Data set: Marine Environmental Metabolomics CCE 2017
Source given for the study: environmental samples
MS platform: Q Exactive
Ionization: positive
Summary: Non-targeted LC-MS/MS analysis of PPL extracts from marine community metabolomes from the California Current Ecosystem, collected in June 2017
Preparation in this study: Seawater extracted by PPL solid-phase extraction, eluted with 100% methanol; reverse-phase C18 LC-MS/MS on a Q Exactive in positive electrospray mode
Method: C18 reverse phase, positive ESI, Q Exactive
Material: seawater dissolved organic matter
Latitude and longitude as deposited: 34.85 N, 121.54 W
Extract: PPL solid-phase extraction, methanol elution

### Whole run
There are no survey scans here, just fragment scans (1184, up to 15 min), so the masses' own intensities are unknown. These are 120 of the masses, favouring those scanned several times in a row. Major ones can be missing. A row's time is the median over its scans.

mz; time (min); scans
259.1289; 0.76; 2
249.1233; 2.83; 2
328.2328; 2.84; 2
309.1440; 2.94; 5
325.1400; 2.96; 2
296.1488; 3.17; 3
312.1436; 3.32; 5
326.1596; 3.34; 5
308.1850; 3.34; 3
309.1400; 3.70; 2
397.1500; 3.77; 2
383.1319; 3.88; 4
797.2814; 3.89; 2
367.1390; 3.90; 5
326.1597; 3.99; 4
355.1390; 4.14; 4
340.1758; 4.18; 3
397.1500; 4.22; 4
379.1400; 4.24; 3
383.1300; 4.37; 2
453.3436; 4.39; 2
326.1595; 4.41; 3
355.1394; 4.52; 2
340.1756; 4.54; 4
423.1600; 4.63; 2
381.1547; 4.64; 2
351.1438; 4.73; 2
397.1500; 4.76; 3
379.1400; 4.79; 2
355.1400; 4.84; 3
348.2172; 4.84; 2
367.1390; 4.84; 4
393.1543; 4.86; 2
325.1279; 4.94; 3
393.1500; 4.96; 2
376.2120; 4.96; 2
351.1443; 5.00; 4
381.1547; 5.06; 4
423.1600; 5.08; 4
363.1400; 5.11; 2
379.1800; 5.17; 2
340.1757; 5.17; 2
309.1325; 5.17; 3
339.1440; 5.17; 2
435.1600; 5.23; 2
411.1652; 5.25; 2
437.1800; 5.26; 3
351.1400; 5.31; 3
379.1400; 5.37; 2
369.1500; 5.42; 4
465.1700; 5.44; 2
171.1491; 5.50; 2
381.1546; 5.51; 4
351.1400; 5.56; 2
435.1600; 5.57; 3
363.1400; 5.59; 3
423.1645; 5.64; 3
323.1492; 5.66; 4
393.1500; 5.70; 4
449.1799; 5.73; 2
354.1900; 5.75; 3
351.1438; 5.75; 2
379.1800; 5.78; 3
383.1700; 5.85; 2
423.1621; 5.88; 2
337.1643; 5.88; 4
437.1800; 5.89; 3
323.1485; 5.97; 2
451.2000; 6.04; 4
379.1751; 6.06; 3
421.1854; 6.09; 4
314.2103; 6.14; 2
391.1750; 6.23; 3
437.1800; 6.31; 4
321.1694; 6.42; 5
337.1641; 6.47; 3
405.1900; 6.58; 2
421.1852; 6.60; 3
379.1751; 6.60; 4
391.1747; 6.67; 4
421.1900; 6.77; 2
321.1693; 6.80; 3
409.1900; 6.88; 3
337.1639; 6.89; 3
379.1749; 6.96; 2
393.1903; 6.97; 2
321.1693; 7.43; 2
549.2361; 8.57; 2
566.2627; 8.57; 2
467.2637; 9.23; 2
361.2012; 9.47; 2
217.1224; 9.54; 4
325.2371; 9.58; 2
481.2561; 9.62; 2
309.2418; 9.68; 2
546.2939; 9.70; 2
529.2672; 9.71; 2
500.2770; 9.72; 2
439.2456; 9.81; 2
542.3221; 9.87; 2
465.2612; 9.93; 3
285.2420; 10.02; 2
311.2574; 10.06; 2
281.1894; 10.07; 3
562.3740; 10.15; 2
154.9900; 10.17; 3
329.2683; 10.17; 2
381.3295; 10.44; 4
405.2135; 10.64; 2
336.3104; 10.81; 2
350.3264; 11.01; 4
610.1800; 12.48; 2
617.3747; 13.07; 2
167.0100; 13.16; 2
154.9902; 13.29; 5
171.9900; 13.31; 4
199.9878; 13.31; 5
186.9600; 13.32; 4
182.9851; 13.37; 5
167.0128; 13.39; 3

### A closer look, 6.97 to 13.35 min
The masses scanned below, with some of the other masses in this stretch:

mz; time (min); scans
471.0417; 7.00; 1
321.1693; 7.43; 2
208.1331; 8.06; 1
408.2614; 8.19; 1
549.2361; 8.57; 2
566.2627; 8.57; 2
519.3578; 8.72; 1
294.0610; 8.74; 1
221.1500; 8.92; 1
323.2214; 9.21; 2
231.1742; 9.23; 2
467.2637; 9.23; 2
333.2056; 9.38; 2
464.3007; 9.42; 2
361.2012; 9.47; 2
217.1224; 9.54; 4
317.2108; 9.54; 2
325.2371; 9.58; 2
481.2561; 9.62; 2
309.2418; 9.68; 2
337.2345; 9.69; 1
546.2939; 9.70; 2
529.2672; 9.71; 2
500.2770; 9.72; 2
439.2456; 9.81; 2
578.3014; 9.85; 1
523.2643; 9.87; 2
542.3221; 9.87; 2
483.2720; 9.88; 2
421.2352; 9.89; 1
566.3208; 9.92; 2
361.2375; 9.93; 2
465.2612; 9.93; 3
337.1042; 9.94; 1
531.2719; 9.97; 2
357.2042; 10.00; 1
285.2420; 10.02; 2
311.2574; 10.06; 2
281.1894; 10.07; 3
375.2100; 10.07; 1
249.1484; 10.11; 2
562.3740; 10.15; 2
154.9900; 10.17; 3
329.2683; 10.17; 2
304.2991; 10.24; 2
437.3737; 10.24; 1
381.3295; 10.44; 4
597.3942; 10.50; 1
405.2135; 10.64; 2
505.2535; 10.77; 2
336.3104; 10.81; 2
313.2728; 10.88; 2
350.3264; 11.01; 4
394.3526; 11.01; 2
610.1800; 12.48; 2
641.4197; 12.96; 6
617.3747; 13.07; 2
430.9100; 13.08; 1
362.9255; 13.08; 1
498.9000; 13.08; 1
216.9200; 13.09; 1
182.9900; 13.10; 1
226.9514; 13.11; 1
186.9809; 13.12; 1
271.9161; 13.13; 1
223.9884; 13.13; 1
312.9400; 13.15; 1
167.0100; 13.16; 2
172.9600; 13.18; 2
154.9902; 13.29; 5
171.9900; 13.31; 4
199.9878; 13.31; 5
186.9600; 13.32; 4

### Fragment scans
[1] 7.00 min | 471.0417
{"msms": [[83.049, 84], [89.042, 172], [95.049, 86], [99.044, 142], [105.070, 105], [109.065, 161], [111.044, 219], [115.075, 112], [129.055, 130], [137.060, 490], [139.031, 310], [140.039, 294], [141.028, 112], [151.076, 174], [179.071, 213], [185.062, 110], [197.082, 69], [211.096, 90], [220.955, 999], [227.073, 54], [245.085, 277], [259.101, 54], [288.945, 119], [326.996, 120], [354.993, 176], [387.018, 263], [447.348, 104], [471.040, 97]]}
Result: Fragments with one fitting formula: 151.076 C9H11O2+, 129.055 C6H9O3+, 115.075 C6H11O2+, 111.044 C6H7O2+, 109.065 C7H9O+, 105.070 C8H9+, 99.044 C5H7O2+, 95.049 C6H7O+, 83.049 C5H7O+.

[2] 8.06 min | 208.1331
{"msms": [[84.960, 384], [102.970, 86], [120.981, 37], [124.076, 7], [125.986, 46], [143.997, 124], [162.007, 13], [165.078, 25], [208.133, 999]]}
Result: Best ion formula, uncertain: C12H18NO2+.

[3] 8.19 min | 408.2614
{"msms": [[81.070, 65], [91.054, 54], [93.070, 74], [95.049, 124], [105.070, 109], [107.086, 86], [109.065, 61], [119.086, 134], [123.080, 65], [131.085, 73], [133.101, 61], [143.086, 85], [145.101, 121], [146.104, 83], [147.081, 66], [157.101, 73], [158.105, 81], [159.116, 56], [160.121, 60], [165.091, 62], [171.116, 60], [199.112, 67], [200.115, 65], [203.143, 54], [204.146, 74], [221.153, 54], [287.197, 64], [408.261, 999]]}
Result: Best ion formula, uncertain: C27H35O3+. The selected precursor is its M+1 isotope peak.

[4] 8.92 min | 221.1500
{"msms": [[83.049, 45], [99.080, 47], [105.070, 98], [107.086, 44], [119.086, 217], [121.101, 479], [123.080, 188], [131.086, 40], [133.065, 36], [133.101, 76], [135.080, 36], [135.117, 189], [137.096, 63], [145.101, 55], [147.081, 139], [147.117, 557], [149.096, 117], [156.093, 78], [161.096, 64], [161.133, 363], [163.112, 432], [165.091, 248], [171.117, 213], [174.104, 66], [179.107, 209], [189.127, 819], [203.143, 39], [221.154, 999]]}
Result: Fragments with one fitting formula: 99.080 C6H11O+, 83.049 C5H7O+.

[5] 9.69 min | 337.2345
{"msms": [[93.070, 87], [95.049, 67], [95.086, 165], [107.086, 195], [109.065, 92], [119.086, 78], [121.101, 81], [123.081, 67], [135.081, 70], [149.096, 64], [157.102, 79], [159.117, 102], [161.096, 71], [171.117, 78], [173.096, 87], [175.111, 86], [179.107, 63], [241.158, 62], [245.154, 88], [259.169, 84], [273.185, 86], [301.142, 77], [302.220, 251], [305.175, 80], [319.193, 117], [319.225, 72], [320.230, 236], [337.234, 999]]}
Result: C18H34NaO4+; most likely C18H34O4 as [M+Na]+. No structure assigned. This scan alone may not settle the call.
Assigned peaks: 93.070: C7H9+; 95.049: C6H7O+; 95.086: C7H11+; 107.086: C8H11+; 109.065: C7H9O+; 119.086: C9H11+; 121.101: C9H13+; 123.081: C8H11O+; 135.081: C9H11O+; 149.096: C10H13O+; 159.117: C12H15+; 161.096: C11H13O+; 171.117: C13H15+; 175.111: C12H15O+; 179.107: C11H15O2+; 319.225: C18H32NaO3+ loss of H2O; 337.234: C18H34NaO4+ (precursor)

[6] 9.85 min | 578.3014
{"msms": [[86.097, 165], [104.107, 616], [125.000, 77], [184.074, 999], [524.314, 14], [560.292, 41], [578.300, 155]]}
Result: Fragments with one fitting formula: 104.107 C5H14NO+, 86.097 C5H12N+. Commonly read as 104.107 (choline), though other structures fit.

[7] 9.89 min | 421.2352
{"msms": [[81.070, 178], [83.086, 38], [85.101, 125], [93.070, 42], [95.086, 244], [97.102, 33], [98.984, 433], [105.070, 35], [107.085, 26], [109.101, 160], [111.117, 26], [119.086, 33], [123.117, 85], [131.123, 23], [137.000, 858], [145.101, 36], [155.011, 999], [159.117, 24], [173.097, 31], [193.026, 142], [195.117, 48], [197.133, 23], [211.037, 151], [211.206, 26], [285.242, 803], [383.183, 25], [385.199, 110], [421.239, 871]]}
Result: Tentative formulas, best first: C20H38O7P+ 0.40. Fragments with one fitting formula: 123.117 C9H15+, 109.101 C8H13+, 95.086 C7H11+, 85.101 C6H13+, 81.070 C6H9+.

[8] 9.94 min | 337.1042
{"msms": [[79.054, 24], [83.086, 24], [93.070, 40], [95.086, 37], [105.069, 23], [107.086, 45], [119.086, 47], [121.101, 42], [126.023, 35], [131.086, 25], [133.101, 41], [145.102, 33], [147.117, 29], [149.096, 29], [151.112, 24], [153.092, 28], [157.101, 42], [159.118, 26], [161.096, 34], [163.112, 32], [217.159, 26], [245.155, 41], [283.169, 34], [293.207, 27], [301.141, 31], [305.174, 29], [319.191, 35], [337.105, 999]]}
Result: Best ion formula, uncertain: C18H18NaO5+.
Assigned peaks: 79.054: C6H7+; 83.086: C6H11+; 93.070: C7H9+; 95.086: C7H11+; 105.069: C8H9+; 107.086: C8H11+; 119.086: C9H11+; 121.101: C9H13+; 131.086: C10H11+; 133.101: C10H13+; 147.117: C11H15+; 149.096: C10H13O+; 151.112: C10H15O+; 153.092: C9H13O2+; 159.118: C12H15+; 161.096: C11H13O+; 163.112: C11H15O+; 337.105: C18H18NaO5+ (precursor)

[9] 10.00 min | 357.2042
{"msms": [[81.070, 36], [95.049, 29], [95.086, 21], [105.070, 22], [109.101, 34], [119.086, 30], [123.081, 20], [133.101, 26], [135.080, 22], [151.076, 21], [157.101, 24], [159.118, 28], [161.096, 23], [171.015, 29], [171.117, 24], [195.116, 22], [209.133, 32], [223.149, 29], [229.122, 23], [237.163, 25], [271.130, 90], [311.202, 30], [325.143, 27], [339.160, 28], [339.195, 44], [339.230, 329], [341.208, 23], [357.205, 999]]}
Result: Best ion formula, uncertain: C20H30NaO4+.

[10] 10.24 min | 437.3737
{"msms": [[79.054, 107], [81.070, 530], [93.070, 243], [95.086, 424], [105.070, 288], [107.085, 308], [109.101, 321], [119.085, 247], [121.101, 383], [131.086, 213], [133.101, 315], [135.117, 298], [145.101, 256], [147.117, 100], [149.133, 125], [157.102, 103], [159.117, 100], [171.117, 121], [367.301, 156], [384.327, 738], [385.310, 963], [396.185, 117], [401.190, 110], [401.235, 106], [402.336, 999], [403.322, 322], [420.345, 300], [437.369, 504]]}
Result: Composition C26H49N2O3+; not identified further. This scan alone may not settle the call.
Assigned peaks: 79.054: C6H7+; 81.070: C6H9+; 93.070: C7H9+; 95.086: C7H11+; 105.070: C8H9+; 107.085: C8H11+; 109.101: C8H13+; 119.085: C9H11+; 121.101: C9H13+; 131.086: C10H11+; 133.101: C10H13+; 135.117: C10H15+; 147.117: C11H15+; 149.133: C11H17+; 159.117: C12H15+; 171.117: C13H15+; 384.327: C26H42NO+ loss of 2 H2O + NH3; 402.336: C26H44NO2+ loss of H2O + NH3

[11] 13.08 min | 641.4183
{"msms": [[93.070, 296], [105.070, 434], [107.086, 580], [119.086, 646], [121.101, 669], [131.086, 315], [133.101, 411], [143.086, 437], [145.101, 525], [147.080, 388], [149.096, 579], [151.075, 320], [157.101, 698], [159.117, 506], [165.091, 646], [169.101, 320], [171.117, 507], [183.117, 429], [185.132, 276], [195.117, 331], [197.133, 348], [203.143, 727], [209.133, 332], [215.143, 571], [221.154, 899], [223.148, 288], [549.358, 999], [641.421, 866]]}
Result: Composition C42H57O5+; not identified further. Likely class: Prenol lipids.
Assigned peaks: 93.070: C7H9+; 105.070: C8H9+; 107.086: C8H11+; 119.086: C9H11+; 121.101: C9H13+; 131.086: C10H11+; 133.101: C10H13+; 143.086: C11H11+; 147.080: C10H11O+; 149.096: C10H13O+; 151.075: C9H11O2+; 159.117: C12H15+; 165.091: C10H13O2+; 169.101: C13H13+; 171.117: C13H15+; 183.117: C14H15+; 185.132: C14H17+; 195.117: C15H15+; 197.133: C15H17+; 203.143: C14H19O+; 209.133: C16H17+; 215.143: C15H19O+; 221.154: C14H21O2+; 223.148: C17H19+; 549.358: C35H49O5+ loss of C7H8; 641.421: C42H57O5+ (precursor)
Structure candidates for C42H58O6 [M+H-H2O]+, most likely first: Fucoxanthin, CC(=O)OC1CC(C)(C)C(=C=CC(C)=CC=CC(C)=CC=CC=C(C)C=CC=C(C)C(=O)CC23OC2(C)CC(O)CC3(C)C)C(C)(O)C1: 0.23; none of these: 0.77

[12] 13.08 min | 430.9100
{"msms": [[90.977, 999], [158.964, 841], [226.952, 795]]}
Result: Likely salt cluster ion.

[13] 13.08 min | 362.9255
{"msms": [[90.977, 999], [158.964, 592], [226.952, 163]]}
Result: Likely salt cluster ion.

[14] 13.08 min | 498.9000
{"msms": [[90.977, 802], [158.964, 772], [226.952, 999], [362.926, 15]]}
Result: Likely salt cluster ion.

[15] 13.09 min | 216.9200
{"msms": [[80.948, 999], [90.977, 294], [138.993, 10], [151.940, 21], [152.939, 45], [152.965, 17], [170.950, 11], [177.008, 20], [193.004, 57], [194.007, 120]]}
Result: Likely inorganic or metal-containing ion.

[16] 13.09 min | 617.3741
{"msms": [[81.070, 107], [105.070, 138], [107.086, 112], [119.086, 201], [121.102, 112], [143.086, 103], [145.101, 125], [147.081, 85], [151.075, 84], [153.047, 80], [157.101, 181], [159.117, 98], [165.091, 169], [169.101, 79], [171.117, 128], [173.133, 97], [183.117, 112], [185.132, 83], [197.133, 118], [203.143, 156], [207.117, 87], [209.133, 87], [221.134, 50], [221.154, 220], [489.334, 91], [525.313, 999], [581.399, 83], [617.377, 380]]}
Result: Fragments with one fitting formula: 173.133 C13H17+, 171.117 C13H15+, 169.101 C13H13+, 159.117 C12H15+, 143.086 C11H11+, 121.102 C9H13+, 119.086 C9H11+, 107.086 C8H11+, 105.070 C8H9+, 81.070 C6H9+.

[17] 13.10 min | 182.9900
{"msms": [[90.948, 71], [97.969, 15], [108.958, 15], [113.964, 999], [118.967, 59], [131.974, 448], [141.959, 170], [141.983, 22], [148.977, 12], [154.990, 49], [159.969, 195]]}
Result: Likely inorganic or metal-containing ion.

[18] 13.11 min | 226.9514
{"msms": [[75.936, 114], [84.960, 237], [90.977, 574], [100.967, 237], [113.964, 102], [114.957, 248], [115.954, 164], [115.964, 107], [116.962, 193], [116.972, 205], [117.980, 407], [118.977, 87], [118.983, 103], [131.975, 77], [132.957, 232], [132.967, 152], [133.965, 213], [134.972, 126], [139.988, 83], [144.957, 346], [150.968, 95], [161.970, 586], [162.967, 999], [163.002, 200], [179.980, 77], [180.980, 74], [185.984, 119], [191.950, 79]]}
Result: Likely salt cluster ion.

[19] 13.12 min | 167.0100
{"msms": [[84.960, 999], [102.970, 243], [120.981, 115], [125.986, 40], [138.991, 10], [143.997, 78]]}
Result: Reads as calcium adduct ion (CaC3H8N2O2Na+).

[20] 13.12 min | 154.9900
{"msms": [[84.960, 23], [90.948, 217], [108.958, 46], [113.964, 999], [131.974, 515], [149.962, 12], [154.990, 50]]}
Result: Likely inorganic or metal-containing ion.

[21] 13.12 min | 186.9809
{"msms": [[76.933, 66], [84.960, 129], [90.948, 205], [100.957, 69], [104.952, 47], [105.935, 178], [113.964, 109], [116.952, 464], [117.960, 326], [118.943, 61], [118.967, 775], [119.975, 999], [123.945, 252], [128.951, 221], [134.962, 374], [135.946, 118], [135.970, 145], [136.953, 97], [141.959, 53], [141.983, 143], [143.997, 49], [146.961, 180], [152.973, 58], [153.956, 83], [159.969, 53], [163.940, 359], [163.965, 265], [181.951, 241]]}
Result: Likely inorganic or metal-containing ion.

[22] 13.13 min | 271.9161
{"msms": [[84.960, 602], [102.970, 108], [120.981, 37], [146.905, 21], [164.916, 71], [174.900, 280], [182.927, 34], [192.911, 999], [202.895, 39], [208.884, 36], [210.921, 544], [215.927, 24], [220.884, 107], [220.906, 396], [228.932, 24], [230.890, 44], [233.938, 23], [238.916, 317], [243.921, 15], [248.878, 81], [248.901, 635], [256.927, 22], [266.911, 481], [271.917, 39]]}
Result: Likely inorganic or metal-containing ion.

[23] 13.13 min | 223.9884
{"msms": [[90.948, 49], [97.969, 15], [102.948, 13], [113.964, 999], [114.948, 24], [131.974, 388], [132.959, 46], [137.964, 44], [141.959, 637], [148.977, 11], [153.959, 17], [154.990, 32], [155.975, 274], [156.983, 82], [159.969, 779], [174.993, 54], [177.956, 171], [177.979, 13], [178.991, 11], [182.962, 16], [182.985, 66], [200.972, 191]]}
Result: Likely inorganic or metal-containing ion.

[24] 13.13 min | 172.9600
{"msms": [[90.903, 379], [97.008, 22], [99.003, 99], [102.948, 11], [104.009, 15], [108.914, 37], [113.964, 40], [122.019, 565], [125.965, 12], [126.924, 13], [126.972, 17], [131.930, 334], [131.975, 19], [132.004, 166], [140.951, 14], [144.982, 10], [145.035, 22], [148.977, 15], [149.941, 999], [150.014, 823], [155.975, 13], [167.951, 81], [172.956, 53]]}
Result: Likely inorganic or metal-containing ion.

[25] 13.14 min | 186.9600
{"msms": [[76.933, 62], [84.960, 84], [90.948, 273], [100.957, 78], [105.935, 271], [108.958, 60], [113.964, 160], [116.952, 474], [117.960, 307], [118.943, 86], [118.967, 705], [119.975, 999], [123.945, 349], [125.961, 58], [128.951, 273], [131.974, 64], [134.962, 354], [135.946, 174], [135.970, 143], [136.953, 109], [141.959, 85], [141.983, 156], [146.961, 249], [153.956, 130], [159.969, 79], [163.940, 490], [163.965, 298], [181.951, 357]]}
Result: Likely inorganic or metal-containing ion.

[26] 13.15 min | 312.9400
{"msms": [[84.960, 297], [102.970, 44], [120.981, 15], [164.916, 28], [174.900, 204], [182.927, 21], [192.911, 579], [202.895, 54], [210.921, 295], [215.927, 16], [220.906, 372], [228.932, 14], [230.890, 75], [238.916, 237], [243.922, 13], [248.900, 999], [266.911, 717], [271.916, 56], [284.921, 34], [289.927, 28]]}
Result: Likely inorganic or metal-containing ion.

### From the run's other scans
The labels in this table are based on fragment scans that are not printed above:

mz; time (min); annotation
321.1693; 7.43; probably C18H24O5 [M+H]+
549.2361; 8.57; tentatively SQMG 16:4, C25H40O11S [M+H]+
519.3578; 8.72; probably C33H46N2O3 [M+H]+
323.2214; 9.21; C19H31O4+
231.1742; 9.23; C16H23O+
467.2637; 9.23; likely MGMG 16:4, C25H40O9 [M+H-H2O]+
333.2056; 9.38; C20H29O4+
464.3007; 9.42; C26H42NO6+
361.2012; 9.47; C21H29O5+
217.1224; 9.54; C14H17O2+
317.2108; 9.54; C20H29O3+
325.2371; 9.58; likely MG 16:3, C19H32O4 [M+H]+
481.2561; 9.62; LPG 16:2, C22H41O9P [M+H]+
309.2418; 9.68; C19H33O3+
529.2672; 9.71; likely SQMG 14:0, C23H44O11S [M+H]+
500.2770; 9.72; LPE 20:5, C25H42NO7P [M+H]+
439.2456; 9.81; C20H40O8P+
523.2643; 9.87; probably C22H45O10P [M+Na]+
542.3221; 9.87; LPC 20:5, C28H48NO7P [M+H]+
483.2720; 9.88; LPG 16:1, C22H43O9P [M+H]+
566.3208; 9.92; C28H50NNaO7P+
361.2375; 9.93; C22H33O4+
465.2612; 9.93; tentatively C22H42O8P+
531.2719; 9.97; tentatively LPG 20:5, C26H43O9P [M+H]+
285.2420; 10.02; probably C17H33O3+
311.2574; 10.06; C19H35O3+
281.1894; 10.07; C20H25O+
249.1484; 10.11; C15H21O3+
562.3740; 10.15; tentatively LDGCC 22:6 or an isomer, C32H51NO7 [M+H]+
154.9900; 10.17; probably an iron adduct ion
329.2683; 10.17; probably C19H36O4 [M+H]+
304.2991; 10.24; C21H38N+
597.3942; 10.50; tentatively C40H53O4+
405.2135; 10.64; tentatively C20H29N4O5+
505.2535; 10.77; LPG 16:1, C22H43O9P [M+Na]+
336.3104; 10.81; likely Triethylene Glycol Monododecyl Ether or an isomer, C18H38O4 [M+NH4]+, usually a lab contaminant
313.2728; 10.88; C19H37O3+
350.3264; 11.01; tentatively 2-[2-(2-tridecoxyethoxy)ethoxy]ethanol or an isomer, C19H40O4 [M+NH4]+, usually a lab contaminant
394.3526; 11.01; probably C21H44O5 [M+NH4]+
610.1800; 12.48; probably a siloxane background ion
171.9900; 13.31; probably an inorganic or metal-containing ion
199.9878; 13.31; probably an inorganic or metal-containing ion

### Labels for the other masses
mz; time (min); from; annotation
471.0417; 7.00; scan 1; not assigned
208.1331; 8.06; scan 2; tentatively C12H18NO2+
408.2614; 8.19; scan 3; perhaps an isotope peak of C27H35O3+
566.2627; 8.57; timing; probably [M+NH4]+ of the molecule that gives 549.2361 (tentatively SQMG 16:4)
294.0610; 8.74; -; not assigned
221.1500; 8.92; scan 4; not assigned
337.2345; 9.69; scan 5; probably C18H34O4 [M+Na]+
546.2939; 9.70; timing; probably [M+NH4]+ of the molecule that gives 529.2672 (likely SQMG 14:0)
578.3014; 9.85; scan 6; not assigned
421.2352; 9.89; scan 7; not assigned
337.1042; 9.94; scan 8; tentatively C18H18NaO5+
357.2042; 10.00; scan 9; tentatively C20H30NaO4+
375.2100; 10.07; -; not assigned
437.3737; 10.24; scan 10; probably C26H49N2O3+
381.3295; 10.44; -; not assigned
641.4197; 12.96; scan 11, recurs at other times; C42H57O5+ (perhaps background, or a peak's tail)
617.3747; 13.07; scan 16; not assigned
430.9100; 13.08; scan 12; probably a salt cluster ion
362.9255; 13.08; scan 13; probably a salt cluster ion
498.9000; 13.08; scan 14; probably a salt cluster ion
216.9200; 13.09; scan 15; probably an inorganic or metal-containing ion
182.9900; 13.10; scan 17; probably an inorganic or metal-containing ion
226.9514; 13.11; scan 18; probably a salt cluster ion
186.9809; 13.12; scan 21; probably an inorganic or metal-containing ion
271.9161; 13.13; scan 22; probably an inorganic or metal-containing ion
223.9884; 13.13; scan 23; probably an inorganic or metal-containing ion
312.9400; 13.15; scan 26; probably an inorganic or metal-containing ion
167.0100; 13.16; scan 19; probably a calcium adduct ion
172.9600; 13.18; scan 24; probably an inorganic or metal-containing ion
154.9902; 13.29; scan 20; probably an inorganic or metal-containing ion
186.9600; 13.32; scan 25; probably an inorganic or metal-containing ion

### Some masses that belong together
- At 8.57 min, 2 masses probably come from one molecule, tentatively SQMG 16:4 (C25H40O11S): 549.2361 [M+H]+ and 566.2627 [M+NH4]+.
- At 9.71 min, 2 masses probably come from one molecule, likely SQMG 14:0 (C23H44O11S): 529.2672 [M+H]+ and 546.2939 [M+NH4]+.